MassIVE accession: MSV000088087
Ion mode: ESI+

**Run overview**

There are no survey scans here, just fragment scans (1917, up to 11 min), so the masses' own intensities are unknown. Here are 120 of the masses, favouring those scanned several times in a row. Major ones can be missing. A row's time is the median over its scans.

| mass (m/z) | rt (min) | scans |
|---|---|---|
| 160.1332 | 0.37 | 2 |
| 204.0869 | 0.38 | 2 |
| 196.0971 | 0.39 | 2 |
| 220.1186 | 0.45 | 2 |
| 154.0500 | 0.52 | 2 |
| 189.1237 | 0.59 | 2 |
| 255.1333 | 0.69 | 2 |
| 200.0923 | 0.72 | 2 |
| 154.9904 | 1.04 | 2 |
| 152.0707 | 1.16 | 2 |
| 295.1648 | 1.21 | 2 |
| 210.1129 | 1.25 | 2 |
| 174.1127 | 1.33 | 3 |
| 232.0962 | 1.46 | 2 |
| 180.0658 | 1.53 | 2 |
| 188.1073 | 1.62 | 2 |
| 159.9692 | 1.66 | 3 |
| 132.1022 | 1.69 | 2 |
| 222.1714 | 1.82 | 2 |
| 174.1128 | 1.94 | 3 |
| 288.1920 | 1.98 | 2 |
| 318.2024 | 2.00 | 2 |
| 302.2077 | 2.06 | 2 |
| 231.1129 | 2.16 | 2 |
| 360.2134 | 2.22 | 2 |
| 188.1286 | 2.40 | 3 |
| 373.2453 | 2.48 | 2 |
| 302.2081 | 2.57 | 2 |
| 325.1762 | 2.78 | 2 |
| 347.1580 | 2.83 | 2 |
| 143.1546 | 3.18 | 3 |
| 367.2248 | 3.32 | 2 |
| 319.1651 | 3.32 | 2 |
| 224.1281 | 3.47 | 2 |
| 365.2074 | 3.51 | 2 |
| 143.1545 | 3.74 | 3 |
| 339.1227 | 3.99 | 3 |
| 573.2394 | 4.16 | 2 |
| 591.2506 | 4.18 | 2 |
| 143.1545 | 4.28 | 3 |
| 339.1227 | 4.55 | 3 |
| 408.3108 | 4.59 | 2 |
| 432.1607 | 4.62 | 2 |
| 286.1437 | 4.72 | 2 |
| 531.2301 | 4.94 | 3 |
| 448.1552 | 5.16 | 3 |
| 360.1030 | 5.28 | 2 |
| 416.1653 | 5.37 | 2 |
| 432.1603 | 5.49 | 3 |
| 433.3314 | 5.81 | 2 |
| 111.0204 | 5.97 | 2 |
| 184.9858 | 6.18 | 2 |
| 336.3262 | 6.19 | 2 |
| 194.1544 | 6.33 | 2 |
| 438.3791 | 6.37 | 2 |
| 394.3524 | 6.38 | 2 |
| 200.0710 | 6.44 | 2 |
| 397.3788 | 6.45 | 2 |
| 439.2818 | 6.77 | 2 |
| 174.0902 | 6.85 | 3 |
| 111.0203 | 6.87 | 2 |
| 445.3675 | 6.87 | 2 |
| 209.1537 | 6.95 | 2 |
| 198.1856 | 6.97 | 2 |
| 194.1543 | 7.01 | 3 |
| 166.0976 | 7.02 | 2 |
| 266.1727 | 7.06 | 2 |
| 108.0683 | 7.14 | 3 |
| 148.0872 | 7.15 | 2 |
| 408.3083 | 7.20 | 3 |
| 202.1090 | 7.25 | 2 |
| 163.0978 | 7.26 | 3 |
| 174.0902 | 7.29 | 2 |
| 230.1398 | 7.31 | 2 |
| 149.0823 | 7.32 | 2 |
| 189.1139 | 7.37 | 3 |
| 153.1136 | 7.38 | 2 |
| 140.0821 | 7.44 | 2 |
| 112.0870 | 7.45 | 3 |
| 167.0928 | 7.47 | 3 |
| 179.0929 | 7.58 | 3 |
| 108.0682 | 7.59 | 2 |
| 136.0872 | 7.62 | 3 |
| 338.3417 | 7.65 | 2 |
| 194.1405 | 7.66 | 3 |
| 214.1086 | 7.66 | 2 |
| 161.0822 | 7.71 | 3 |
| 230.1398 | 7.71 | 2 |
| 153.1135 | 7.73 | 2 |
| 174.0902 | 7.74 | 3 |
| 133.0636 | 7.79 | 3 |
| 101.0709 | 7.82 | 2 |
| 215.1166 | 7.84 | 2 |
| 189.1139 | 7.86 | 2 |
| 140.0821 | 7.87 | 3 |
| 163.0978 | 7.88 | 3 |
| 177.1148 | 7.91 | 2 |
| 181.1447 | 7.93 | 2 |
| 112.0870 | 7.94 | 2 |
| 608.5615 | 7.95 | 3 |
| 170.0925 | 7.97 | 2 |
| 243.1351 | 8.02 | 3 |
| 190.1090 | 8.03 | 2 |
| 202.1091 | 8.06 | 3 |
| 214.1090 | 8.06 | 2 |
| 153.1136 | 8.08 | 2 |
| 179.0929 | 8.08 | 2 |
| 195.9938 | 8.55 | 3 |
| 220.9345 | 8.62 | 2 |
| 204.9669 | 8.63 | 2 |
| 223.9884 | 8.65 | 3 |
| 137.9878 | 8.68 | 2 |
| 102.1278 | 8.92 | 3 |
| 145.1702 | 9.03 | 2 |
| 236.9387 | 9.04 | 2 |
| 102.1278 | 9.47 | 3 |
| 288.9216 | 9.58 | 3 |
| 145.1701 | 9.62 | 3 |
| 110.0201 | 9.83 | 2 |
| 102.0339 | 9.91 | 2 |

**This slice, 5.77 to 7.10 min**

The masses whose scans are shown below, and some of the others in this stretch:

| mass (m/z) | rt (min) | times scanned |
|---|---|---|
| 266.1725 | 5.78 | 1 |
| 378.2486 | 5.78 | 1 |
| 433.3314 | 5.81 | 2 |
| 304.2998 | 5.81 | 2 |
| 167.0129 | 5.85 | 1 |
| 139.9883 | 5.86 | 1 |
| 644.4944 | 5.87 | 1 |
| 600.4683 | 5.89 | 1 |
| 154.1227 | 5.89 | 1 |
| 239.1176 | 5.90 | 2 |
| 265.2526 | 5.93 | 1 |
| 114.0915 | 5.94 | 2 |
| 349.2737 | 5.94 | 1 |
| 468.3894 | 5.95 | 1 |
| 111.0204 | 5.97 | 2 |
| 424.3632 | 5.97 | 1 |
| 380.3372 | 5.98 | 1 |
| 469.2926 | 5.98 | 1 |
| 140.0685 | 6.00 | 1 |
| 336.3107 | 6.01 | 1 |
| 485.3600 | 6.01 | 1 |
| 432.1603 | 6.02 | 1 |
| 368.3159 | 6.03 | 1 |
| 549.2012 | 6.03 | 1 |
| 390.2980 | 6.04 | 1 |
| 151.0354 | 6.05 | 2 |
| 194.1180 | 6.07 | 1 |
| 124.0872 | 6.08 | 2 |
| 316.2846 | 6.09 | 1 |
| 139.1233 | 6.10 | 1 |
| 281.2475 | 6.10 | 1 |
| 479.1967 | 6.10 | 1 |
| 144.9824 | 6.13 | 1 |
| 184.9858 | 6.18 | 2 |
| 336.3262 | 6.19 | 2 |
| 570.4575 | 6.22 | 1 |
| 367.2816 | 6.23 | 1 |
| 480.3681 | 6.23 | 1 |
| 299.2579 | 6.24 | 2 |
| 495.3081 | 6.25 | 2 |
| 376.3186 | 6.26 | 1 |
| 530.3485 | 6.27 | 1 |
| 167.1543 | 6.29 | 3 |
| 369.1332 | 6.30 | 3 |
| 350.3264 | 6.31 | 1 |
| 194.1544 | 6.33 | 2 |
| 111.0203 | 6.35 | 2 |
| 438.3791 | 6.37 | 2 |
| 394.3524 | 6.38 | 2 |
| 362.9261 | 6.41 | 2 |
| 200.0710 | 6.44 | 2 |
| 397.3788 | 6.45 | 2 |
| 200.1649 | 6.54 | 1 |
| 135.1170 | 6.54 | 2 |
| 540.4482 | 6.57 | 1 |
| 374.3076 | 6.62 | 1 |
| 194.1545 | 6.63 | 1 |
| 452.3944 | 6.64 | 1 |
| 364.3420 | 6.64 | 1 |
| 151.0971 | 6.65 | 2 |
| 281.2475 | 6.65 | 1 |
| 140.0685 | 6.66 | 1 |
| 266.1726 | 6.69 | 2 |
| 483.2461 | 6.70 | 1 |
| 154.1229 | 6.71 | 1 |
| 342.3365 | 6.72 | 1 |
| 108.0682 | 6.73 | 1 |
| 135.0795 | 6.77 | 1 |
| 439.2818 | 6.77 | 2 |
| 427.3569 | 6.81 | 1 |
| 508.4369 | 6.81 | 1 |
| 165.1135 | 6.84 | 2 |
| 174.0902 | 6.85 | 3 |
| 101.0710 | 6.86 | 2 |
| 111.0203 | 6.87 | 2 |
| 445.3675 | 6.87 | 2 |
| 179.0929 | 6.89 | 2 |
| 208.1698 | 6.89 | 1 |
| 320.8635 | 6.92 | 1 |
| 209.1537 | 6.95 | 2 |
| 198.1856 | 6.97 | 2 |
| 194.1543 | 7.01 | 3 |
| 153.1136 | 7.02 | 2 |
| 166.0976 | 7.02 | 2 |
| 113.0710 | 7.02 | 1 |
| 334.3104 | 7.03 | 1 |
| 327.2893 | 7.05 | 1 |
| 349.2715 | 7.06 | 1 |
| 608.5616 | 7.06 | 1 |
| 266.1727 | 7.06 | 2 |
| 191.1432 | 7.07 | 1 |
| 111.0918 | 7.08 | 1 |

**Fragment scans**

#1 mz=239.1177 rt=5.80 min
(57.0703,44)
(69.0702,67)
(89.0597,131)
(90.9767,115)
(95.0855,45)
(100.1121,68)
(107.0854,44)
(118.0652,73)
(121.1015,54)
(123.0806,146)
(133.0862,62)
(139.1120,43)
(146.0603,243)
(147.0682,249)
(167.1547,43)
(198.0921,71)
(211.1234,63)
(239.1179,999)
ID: C15H15N2O+; most likely C15H14N2O as [M+H]+. No structure assigned. This scan alone may not settle the call.
Peak formulas, by exact mass:
m/z 239.1179 precursor
m/z 211.1234 C14H15N2+
m/z 198.0921 C13H12NO+
m/z 147.0682 C9H9NO+•
m/z 146.0603 C9H8NO+
m/z 123.0806 C8H11O+
m/z 118.0652 C8H8N+
m/z 107.0854 C8H11+
m/z 95.0855 C7H11+
m/z 69.0702 C5H9+
m/z 57.0703 C4H9+

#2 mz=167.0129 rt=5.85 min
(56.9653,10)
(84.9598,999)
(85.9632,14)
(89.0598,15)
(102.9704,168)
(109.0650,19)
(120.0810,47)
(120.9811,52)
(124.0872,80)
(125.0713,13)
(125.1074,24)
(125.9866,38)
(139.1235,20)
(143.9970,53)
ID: Likely inorganic or metal-containing ion.

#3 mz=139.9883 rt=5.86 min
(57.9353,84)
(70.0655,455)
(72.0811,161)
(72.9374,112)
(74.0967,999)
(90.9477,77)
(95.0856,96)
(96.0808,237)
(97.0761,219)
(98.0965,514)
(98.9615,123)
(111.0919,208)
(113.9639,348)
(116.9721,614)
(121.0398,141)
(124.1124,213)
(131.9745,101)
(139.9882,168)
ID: Likely inorganic or metal-containing ion. This scan alone may not settle the call.

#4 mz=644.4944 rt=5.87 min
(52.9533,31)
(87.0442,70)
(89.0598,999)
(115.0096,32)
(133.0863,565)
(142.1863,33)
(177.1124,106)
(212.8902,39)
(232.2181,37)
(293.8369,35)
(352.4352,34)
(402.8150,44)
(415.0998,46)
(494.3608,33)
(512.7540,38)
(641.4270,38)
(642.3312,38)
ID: C32H70NO11+; most likely C32H66O11 as [M+NH4]+. No structure assigned. Likely class: Organooxygen compounds.
Candidates for C32H66O11 [M+NH4]+, with the chance of each:
CCCCCCCCCCCCOCCOCCOCCOCCOCCOCCOCCOCCOCCOCCO: 0.37
CC(C)CC(C)CC(CC(C)C)OCCOCCOCCOCCOCCOCCOCCOCCOCCOCCO: 0.06
CCCCCCCCCCC(C)OCCOCCOCCOCCOCCOCCOCCOCCOCCOCCO (in silico): 0.04
something else: 0.53
Peak formulas, by exact mass:
m/z 177.1124 C8H17O4+
m/z 133.0863 C6H13O3+
m/z 89.0598 C4H9O2+
m/z 87.0442 C4H7O2+

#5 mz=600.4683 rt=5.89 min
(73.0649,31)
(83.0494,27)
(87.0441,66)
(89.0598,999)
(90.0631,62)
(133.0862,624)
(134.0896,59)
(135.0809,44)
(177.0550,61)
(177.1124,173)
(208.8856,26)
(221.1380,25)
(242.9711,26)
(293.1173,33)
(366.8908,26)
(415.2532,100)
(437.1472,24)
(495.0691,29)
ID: Likely Polidocanol, CCCCCCCCCCCCOCCOCCOCCOCCOCCOCCOCCOCCOCCO or a close isomer (C30H62O10, [M+NH4]+). Likely class: Organooxygen compounds.
Peak formulas, by exact mass:
m/z 415.2532 C18H39O10+
m/z 177.1124 C8H17O4+
m/z 177.0550 C10H9O3+
m/z 135.0809 C9H11O+
m/z 133.0862 C6H13O3+
m/z 89.0598 C4H9O2+
m/z 87.0441 C4H7O2+

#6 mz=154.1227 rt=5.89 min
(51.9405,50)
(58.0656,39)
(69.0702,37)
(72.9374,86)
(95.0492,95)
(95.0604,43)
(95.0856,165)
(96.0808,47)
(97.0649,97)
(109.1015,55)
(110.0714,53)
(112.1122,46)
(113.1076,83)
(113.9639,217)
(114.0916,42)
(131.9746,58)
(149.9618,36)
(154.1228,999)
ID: Ion formula probably C9H16NO+.

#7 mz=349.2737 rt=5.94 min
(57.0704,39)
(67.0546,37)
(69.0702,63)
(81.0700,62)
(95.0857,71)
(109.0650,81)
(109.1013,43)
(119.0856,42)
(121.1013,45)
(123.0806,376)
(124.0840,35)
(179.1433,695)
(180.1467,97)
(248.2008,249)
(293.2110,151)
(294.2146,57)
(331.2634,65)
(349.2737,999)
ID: C22H37O3+; most likely C22H36O3 as [M+H]+. No structure assigned.
Candidates for C22H36O3 [M+H]+, with the chance of each:
12,15-Epoxy-13,14-dimethyleicosa-10,12,14-trienoic acid, CCCCCc1oc(C=CCCCCCCCCC(=O)O)c(C)c1C: 0.47
something else: 0.53
Peak formulas, by exact mass:
m/z 349.2737 precursor
m/z 331.2634 C22H35O2+
m/z 293.2110 C18H29O3+
m/z 179.1433 C12H19O+
m/z 123.0806 C8H11O+
m/z 121.1013 C9H13+
m/z 119.0856 C9H11+
m/z 109.1013 C8H13+
m/z 109.0650 C7H9O+
m/z 95.0857 C7H11+
m/z 81.0700 C6H9+
m/z 69.0702 C5H9+
m/z 67.0546 C5H7+
m/z 57.0704 C4H9+

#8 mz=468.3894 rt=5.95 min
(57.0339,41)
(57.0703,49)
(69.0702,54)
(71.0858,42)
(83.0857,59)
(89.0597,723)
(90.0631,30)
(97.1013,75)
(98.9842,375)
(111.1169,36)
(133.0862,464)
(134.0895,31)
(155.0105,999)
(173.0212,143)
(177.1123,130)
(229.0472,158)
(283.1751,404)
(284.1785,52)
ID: C24H54NO7+; most likely C24H50O7 as [M+NH4]+. No structure assigned. Likely class: Organooxygen compounds.
Candidates for C24H50O7 [M+NH4]+, with the chance of each:
Hexaethylene glycol monododecyl ether, CCCCCCCCCCCCOCCOCCOCCOCCOCCOCCO: 0.16
CCCCCCCC(CCCC)OCCOCCOCCOCCOCCOCCO: 0.06
CCCCCCCCCCC(C)OCCOCCOCCOCCOCCOCCO (in silico): 0.05
something else: 0.73
Peak formulas, by exact mass:
m/z 283.1751 C12H27O7+
m/z 97.1013 C7H13+
m/z 83.0857 C6H11+
m/z 71.0858 C5H11+
m/z 69.0702 C5H9+
m/z 57.0703 C4H9+
m/z 57.0339 C3H5O+

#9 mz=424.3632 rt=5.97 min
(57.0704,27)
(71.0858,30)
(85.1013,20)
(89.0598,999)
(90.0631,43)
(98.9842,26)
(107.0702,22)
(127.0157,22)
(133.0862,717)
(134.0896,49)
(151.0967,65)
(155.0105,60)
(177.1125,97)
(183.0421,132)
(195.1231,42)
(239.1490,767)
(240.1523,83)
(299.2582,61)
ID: Tentatively Laureth-5, CCCCCCCCCCCCOCCOCCOCCOCCOCCO or a related isomer (C22H46O6, [M+NH4]+). Likely class: Organooxygen compounds.
Peak formulas, by exact mass:
m/z 239.1490 C10H23O6+
m/z 195.1231 C8H19O5+
m/z 151.0967 C6H15O4+

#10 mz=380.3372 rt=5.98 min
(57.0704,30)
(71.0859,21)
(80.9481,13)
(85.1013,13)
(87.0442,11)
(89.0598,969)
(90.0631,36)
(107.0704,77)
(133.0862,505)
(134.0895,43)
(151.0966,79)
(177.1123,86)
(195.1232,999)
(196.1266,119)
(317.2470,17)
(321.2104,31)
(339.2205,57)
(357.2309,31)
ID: Tentatively 3,6,9,12-Tetraoxatetracosan-1-ol, CCCCCCCCCCCCOCCOCCOCCOCCO or a related isomer (C20H42O5, [M+NH4]+). Likely class: Organooxygen compounds.
Peak formulas, by exact mass:
m/z 195.1232 C8H19O5+
m/z 151.0966 C6H15O4+
m/z 107.0704 C4H11O3+

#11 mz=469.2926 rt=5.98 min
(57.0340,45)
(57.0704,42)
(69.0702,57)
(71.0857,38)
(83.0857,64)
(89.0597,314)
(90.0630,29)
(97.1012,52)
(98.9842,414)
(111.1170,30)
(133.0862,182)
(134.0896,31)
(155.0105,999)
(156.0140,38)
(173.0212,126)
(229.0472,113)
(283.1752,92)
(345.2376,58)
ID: A weak lead: LPG O-16:1, C22H45O8P, [M+H]+.
Peak formulas, by exact mass:
m/z 229.0472 C6H14O7P+
m/z 173.0212 C3H10O6P+
m/z 155.0105 C3H8O5P+
m/z 133.0862 C6H13O3+
m/z 98.9842 H4O4P+
m/z 97.1012 C7H13+
m/z 89.0597 C4H9O2+
m/z 83.0857 C6H11+
m/z 69.0702 C5H9+
m/z 57.0704 C4H9+
m/z 57.0340 C3H5O+

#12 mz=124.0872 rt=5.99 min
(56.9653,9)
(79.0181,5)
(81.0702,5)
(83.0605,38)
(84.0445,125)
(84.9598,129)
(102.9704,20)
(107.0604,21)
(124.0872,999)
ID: Ion formula probably C6H10N3+.

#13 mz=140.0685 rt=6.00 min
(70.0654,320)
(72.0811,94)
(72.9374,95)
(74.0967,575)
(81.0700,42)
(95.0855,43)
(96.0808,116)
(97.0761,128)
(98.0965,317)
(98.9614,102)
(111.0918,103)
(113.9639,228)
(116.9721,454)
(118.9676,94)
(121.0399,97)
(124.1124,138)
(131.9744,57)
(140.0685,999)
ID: Fragments with one fitting formula: 72.0811 C4H10N+, 70.0654 C4H8N+. Often a marker: 70.0654 (proline immonium); isomers are possible.

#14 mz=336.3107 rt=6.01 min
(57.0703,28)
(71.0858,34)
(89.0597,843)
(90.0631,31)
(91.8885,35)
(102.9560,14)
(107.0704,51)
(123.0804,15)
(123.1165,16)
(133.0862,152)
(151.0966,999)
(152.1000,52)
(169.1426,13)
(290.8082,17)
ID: Likely Triethylene Glycol Monododecyl Ether, CCCCCCCCCCCCOCCOCCOCCO or a close isomer (C18H38O4, [M+NH4]+). Likely class: Organooxygen compounds.
Peak formulas, by exact mass:
m/z 151.0966 C6H15O4+
m/z 107.0704 C4H11O3+

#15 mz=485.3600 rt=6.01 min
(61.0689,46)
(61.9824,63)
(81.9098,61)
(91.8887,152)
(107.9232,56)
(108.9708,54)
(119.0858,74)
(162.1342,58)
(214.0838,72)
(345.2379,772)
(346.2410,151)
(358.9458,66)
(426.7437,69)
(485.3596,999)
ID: Ion formula C29H50NaO4+; adduct and structure open. This ion alone may not settle the call.

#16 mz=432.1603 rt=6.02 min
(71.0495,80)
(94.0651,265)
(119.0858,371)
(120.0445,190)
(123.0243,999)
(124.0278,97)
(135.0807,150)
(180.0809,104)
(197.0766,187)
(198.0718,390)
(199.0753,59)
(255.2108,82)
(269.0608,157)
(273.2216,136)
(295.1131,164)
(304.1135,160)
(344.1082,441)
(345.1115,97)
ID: Ion formula probably C26H23FNO4+.
Candidates, with the chance of each:
CC(C)C(=O)C1(C(=O)Nc2ccccc2)OC1(C(=O)c1ccc(F)cc1)c1ccccc1 as [M+H]+: 0.27
CC(C)C1(O)OC(O)(c2ccc(F)cc2)C2(c3ccccc3)OC12C(=O)Nc1ccccc1 as [M+H-H2O]+: 0.04
something else: 0.69
Peak formulas, by exact mass:
m/z 304.1135 C20H15FNO+
m/z 198.0718 C13H9FN+
m/z 197.0766 C14H10F+
m/z 180.0809 C13H10N+
m/z 135.0807 C9H11O+
m/z 123.0243 C7H4FO+
m/z 120.0445 C7H6NO+
m/z 119.0858 C9H11+
m/z 94.0651 C6H8N+
m/z 71.0495 C4H7O+

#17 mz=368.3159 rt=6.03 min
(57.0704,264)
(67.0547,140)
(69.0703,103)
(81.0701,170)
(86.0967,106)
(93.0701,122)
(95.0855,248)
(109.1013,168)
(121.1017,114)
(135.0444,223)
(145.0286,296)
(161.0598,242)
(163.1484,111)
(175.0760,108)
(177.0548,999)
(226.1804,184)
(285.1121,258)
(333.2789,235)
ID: C22H42NO3+; most likely C22H38O3 as [M+NH4]+. No structure assigned.
Candidates for C22H38O3 [M+NH4]+, with the chance of each:
3,4-Dimethyl-5-pentyl-2-furanundecanoic acid, CCCCCc1oc(CCCCCCCCCCC(=O)O)c(C)c1C: 0.10
CCCCCCCc1oc(CCCCCCCCC(=O)O)c(C)c1C (in silico): 0.05
something else: 0.85
Peak formulas, by exact mass:
m/z 333.2789 C22H37O2+
m/z 226.1804 C13H24NO2+
m/z 163.1484 C12H19+
m/z 135.0444 C8H7O2+
m/z 121.1017 C9H13+
m/z 109.1013 C8H13+
m/z 95.0855 C7H11+
m/z 93.0701 C7H9+
m/z 81.0701 C6H9+
m/z 69.0703 C5H9+
m/z 67.0547 C5H7+
m/z 57.0704 C4H9+

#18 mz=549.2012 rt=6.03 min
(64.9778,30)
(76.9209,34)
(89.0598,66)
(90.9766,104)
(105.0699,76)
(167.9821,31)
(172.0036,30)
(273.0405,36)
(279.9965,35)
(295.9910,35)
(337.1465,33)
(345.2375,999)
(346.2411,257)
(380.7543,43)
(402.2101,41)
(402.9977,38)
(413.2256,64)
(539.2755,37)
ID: Fragments with one fitting formula: 105.0699 C8H9+, 89.0598 C4H9O2+.

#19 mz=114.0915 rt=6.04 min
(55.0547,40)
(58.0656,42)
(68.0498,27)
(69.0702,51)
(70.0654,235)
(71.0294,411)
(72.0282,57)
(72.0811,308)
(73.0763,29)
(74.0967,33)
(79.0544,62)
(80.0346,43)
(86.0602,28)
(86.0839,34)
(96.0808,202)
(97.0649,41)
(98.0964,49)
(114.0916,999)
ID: Ion formula C6H12NO+; adduct and structure open.
Peak formulas, by exact mass:
m/z 114.0916 precursor
m/z 97.0649 C6H9O+
m/z 96.0808 C6H10N+
m/z 86.0602 C4H8NO+
m/z 79.0544 C6H7+
m/z 72.0811 C4H10N+
m/z 70.0654 C4H8N+
m/z 69.0702 C5H9+
m/z 68.0498 C4H6N+
m/z 58.0656 C3H8N+
m/z 55.0547 C4H7+

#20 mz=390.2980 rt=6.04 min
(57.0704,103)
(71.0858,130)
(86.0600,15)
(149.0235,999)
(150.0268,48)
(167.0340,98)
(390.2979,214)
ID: Ion formula probably C22H41NNaO3+.

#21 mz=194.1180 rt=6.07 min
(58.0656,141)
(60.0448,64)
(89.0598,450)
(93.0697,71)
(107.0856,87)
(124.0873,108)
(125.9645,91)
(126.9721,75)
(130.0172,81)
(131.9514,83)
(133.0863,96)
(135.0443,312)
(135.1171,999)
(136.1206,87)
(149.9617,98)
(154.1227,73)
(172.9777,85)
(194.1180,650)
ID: Ion formula probably C11H16NO2+.
Peak formulas, by exact mass:
m/z 194.1180 precursor
m/z 135.1171 C10H15+
m/z 135.0443 C8H7O2+
m/z 107.0856 C8H11+
m/z 93.0697 C7H9+
m/z 60.0448 C2H6NO+
m/z 58.0656 C3H8N+

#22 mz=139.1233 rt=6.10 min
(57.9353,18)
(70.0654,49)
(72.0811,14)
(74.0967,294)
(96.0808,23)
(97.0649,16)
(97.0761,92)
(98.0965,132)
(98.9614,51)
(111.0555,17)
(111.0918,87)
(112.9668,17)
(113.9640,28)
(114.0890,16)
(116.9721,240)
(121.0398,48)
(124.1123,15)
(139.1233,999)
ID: Ion formula probably C8H15N2+. This scan alone may not settle the call.
Peak formulas, by exact mass:
m/z 139.1233 precursor
m/z 111.0918 C6H11N2+
m/z 98.0965 C6H12N+
m/z 97.0761 C5H9N2+
m/z 96.0808 C6H10N+
m/z 74.0967 C4H12N+
m/z 72.0811 C4H10N+
m/z 70.0654 C4H8N+

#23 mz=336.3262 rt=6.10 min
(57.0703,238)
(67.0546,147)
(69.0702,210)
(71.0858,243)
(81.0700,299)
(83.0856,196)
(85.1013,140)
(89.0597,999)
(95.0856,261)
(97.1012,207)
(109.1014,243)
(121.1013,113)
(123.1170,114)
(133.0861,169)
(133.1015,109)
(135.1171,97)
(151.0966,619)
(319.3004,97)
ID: Ion formula C22H42NO+; adduct and structure open. This scan alone may not settle the call.
Peak formulas, by exact mass:
m/z 319.3004 C22H39O+
m/z 135.1171 C10H15+
m/z 133.1015 C10H13+
m/z 123.1170 C9H15+
m/z 121.1013 C9H13+
m/z 109.1014 C8H13+
m/z 97.1012 C7H13+
m/z 95.0856 C7H11+
m/z 85.1013 C6H13+
m/z 83.0856 C6H11+
m/z 81.0700 C6H9+
m/z 71.0858 C5H11+
m/z 69.0702 C5H9+
m/z 67.0546 C5H7+
m/z 57.0703 C4H9+

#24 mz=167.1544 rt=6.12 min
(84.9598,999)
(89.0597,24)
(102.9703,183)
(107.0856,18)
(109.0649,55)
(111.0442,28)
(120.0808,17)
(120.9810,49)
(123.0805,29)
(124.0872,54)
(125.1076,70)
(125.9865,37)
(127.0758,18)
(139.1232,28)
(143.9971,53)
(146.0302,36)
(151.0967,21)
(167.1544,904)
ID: Ion formula probably C10H19N2+. This spectrum alone may not be enough to confirm it. Some main peaks are unassigned, so the spectrum may be mixed.

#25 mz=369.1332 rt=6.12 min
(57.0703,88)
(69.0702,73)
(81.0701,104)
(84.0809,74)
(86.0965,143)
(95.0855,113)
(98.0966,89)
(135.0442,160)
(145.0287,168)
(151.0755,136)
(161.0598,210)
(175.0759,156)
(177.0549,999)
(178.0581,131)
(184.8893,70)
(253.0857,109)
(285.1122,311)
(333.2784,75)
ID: Formula candidates: C13H25N2O8S+, score 0.14. Fragments with one fitting formula: 151.0755 C9H11O2+, 98.0966 C6H12N+, 95.0855 C7H11+, 86.0965 C5H12N+, 84.0809 C5H10N+, 81.0701 C6H9+, 69.0702 C5H9+, 57.0703 C4H9+.

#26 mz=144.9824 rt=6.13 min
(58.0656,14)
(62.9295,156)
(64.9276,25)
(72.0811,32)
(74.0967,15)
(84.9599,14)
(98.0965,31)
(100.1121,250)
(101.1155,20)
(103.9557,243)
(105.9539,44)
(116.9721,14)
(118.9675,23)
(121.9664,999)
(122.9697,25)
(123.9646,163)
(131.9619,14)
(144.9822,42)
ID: Likely inorganic or metal-containing ion.

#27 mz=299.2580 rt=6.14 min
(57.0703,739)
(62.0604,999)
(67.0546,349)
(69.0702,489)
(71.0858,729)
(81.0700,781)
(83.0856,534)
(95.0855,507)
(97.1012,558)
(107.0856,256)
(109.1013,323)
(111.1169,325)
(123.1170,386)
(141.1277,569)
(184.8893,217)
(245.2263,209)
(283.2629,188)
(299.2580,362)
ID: C18H35O3+; most likely C18H34O3 as [M+H]+. No structure assigned. Likely class: Fatty Acyls.
Candidates for C18H34O3 [M+H]+, with the chance of each:
9-Oxooctadecanoic acid, CCCCCCCCCC(=O)CCCCCCCC(=O)O: 0.46
10-Oxooctadecanoic acid, CCCCCCCCC(=O)CCCCCCCCC(=O)O: 0.05
FA 18:1+1O, CCCCCCCCC1OC1CCCCCCCC(=O)O: 0.04
something else: 0.45
Peak formulas, by exact mass:
m/z 299.2580 precursor
m/z 245.2263 C18H29+
m/z 141.1277 C9H17O+
m/z 123.1170 C9H15+
m/z 111.1169 C8H15+
m/z 109.1013 C8H13+
m/z 107.0856 C8H11+
m/z 97.1012 C7H13+
m/z 95.0855 C7H11+
m/z 83.0856 C6H11+
m/z 81.0700 C6H9+
m/z 71.0858 C5H11+
m/z 69.0702 C5H9+
m/z 67.0546 C5H7+
m/z 57.0703 C4H9+

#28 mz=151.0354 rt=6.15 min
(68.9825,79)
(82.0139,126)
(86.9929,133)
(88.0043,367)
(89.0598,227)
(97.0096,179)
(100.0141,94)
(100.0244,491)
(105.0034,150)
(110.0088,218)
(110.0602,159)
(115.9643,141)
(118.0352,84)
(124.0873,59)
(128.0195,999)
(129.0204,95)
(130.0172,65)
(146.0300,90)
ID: Likely magnesium adduct ion: MgC5H7N2O2+. This scan alone may not settle the call.

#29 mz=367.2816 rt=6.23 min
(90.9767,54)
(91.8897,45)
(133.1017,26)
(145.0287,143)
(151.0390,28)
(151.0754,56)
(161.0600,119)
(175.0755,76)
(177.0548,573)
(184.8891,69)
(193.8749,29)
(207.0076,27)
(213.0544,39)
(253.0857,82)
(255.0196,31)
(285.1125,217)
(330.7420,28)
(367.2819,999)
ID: Ion formula C20H40NaO4+; adduct and structure open. This ion alone may not settle the call.

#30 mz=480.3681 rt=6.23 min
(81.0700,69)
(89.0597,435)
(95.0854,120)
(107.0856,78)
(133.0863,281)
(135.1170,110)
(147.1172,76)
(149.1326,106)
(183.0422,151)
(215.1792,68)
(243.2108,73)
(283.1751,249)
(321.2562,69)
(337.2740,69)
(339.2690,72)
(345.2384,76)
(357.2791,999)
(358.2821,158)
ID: C28H50NO5+; most likely C28H46O5 as [M+NH4]+. No structure assigned. Some main peaks are unassigned, so the spectrum may be mixed.

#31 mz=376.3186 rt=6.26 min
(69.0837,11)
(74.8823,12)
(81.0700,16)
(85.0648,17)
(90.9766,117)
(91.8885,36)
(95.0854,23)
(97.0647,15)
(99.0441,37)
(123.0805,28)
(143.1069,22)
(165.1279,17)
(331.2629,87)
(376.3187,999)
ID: Fragments with one fitting formula: 165.1279 C11H17O+, 143.1069 C8H15O2+, 123.0805 C8H11O+, 99.0441 C5H7O2+, 97.0647 C6H9O+, 95.0854 C7H11+, 85.0648 C5H9O+, 81.0700 C6H9+.

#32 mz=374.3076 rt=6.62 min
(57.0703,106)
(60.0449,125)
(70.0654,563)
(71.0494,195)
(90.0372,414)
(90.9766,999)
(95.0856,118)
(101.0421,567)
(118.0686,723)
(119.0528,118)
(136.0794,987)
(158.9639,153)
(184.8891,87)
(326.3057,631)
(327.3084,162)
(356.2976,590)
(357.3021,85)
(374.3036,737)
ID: Mass differences fit H2O to 356.2976, CH4S to 326.3057. Fragments with one fitting formula: 95.0856 C7H11+, 71.0494 C4H7O+, 70.0654 C4H8N+, 60.0449 C2H6NO+, 57.0703 C4H9+. Often a marker: 70.0654 (proline immonium); isomers are possible.

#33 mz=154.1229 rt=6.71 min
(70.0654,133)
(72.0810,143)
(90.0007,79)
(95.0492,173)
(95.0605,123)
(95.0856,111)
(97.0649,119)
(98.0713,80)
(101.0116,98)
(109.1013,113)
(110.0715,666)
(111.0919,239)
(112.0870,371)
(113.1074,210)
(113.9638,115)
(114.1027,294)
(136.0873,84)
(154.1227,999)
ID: Ion formula probably C9H16NO+.

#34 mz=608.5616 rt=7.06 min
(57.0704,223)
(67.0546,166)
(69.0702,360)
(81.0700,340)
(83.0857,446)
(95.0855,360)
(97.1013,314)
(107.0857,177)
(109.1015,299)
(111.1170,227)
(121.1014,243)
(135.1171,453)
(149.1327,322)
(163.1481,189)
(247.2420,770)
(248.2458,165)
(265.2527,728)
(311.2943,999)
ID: Ion formula C38H74NO4+; adduct and structure open.
Peak formulas, by exact mass:
m/z 311.2943 C20H39O2+
m/z 265.2527 C18H33O+
m/z 247.2420 C18H31+
m/z 163.1481 C12H19+
m/z 149.1327 C11H17+
m/z 135.1171 C10H15+
m/z 121.1014 C9H13+
m/z 111.1170 C8H15+
m/z 109.1015 C8H13+
m/z 107.0857 C8H11+
m/z 97.1013 C7H13+
m/z 95.0855 C7H11+
m/z 83.0857 C6H11+
m/z 81.0700 C6H9+
m/z 69.0702 C5H9+
m/z 67.0546 C5H7+
m/z 57.0704 C4H9+

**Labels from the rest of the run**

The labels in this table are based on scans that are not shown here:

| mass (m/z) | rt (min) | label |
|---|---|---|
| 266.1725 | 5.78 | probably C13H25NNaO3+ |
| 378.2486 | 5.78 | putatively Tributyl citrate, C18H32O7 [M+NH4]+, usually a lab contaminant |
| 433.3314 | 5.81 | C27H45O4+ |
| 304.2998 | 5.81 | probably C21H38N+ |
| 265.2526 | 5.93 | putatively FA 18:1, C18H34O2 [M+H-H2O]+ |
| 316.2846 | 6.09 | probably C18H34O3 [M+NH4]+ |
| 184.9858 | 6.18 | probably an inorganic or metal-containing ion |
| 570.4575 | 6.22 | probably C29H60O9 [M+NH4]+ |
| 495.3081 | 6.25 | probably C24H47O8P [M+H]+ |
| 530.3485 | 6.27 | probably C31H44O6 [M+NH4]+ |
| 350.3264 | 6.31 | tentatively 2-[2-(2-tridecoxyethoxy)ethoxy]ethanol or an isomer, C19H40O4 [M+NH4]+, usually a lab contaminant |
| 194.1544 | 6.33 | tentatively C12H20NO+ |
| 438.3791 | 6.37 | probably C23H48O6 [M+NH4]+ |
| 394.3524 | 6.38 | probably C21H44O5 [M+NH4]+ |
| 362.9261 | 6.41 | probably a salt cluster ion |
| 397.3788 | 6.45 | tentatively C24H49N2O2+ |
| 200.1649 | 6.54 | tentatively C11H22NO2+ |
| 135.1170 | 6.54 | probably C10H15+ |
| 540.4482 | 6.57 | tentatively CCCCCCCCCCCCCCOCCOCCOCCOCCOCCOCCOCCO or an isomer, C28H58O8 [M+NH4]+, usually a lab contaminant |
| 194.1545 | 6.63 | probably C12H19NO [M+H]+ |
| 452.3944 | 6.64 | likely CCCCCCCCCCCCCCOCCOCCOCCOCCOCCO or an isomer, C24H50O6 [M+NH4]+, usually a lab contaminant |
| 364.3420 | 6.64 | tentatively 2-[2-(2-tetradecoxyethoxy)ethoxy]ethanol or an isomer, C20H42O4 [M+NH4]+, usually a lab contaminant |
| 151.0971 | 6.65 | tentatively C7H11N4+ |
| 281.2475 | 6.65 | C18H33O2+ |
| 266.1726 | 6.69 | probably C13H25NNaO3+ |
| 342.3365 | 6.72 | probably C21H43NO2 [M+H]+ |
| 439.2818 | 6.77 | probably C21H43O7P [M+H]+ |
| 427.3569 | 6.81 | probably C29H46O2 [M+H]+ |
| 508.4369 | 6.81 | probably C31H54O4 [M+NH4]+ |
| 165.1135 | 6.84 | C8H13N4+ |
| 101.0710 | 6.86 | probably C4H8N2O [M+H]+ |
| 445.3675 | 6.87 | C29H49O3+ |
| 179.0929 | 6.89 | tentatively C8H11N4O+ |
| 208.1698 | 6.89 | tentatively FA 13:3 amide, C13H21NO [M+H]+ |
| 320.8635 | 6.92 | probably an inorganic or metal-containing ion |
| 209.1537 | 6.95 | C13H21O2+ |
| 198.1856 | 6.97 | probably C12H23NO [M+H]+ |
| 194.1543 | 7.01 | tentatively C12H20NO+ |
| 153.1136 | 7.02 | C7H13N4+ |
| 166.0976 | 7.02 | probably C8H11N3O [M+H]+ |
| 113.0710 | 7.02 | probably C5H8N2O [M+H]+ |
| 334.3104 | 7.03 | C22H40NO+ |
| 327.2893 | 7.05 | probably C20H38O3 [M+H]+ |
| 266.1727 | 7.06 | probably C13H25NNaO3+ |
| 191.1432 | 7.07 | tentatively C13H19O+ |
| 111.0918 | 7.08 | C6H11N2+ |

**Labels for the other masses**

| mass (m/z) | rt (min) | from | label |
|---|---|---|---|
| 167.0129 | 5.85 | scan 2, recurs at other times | probably an inorganic or metal-containing ion (perhaps background, or a peak's tail) |
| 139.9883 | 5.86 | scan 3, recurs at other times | probably an inorganic or metal-containing ion (perhaps background, or a peak's tail) |
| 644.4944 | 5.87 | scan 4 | probably C32H66O11 [M+NH4]+ |
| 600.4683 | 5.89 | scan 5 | likely Polidocanol or an isomer, C30H62O10 [M+NH4]+, usually a lab contaminant |
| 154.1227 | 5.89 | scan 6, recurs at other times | tentatively C9H16NO+ (perhaps background, or a peak's tail) |
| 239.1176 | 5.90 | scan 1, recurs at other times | probably C15H14N2O [M+H]+ (perhaps background, or a peak's tail) |
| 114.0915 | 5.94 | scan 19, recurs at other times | C6H12NO+ (perhaps background, or a peak's tail) |
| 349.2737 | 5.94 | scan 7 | probably C22H36O3 [M+H]+ |
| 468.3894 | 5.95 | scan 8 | probably C24H50O7 [M+NH4]+, in a PEG-type series, so probably a contaminant |
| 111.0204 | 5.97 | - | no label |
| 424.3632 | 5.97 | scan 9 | tentatively Laureth-5 or an isomer, C22H46O6 [M+NH4]+, usually a lab contaminant |
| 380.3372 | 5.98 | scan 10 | tentatively 3,6,9,12-Tetraoxatetracosan-1-ol or an isomer, C20H42O5 [M+NH4]+, usually a lab contaminant |
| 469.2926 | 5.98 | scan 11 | tentatively LPG O-16:1, C22H45O8P [M+H]+ |
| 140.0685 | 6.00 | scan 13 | no label |
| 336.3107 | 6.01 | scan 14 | likely Triethylene Glycol Monododecyl Ether or an isomer, C18H38O4 [M+NH4]+, usually a lab contaminant |
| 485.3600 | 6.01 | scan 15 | probably C29H50NaO4+ |
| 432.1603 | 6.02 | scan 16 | tentatively C26H23FNO4+ |
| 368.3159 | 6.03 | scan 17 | probably C22H38O3 [M+NH4]+ |
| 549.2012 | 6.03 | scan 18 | no label |
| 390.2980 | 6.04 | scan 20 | tentatively C22H41NNaO3+ |
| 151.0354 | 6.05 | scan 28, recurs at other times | probably a magnesium adduct ion (perhaps background, or a peak's tail) |
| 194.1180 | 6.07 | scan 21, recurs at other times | tentatively C11H16NO2+ (perhaps background, or a peak's tail) |
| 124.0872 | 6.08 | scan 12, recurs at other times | tentatively C6H10N3+ (perhaps background, or a peak's tail) |
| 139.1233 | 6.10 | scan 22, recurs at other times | tentatively C8H15N2+ (perhaps background, or a peak's tail) |
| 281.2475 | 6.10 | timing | probably [M+H-H2O]+ of the molecule that gives 316.2846 (C18H34O3) |
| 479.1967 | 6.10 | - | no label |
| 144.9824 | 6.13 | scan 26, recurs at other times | probably an inorganic or metal-containing ion (perhaps background, or a peak's tail) |
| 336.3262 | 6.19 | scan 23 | probably C22H42NO+ |
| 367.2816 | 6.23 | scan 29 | probably C20H40NaO4+ |
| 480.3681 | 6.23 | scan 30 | probably C28H46O5 [M+NH4]+ (the spectrum may be mixed) |
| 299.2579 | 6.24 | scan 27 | probably C18H34O3 [M+H]+ |
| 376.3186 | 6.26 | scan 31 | no label |
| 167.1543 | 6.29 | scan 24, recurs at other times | tentatively C10H19N2+ (the spectrum may be mixed) (perhaps background, or a peak's tail) |
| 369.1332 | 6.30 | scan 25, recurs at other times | no label (perhaps background, or a peak's tail) |
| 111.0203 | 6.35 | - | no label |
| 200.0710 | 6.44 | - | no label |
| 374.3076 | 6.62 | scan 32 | no label |
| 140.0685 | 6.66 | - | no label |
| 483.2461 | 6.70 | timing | probably [M+2Na-H]+ of the molecule that gives 439.2818 (C21H43O7P) |
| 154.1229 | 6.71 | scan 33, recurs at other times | tentatively C9H16NO+ (perhaps background, or a peak's tail) |
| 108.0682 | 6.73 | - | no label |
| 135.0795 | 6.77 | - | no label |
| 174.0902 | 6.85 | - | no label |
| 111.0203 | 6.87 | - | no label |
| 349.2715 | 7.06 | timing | probably [M+Na]+ of the molecule that gives 327.2893 (C20H38O3) |
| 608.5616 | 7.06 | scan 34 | C38H74NO4+ |

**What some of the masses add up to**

- At 6.09 min, 2 masses probably come from one molecule, C18H34O3: 316.2846 [M+NH4]+ and 281.2475 [M+H-H2O]+.
- At 6.77 min, 2 masses probably come from one molecule, C21H43O7P: 439.2818 [M+H]+ and 483.2461 [M+2Na-H]+.
- At 7.05 min, 2 masses probably come from one molecule, C20H38O3: 327.2893 [M+H]+ and 349.2715 [M+Na]+.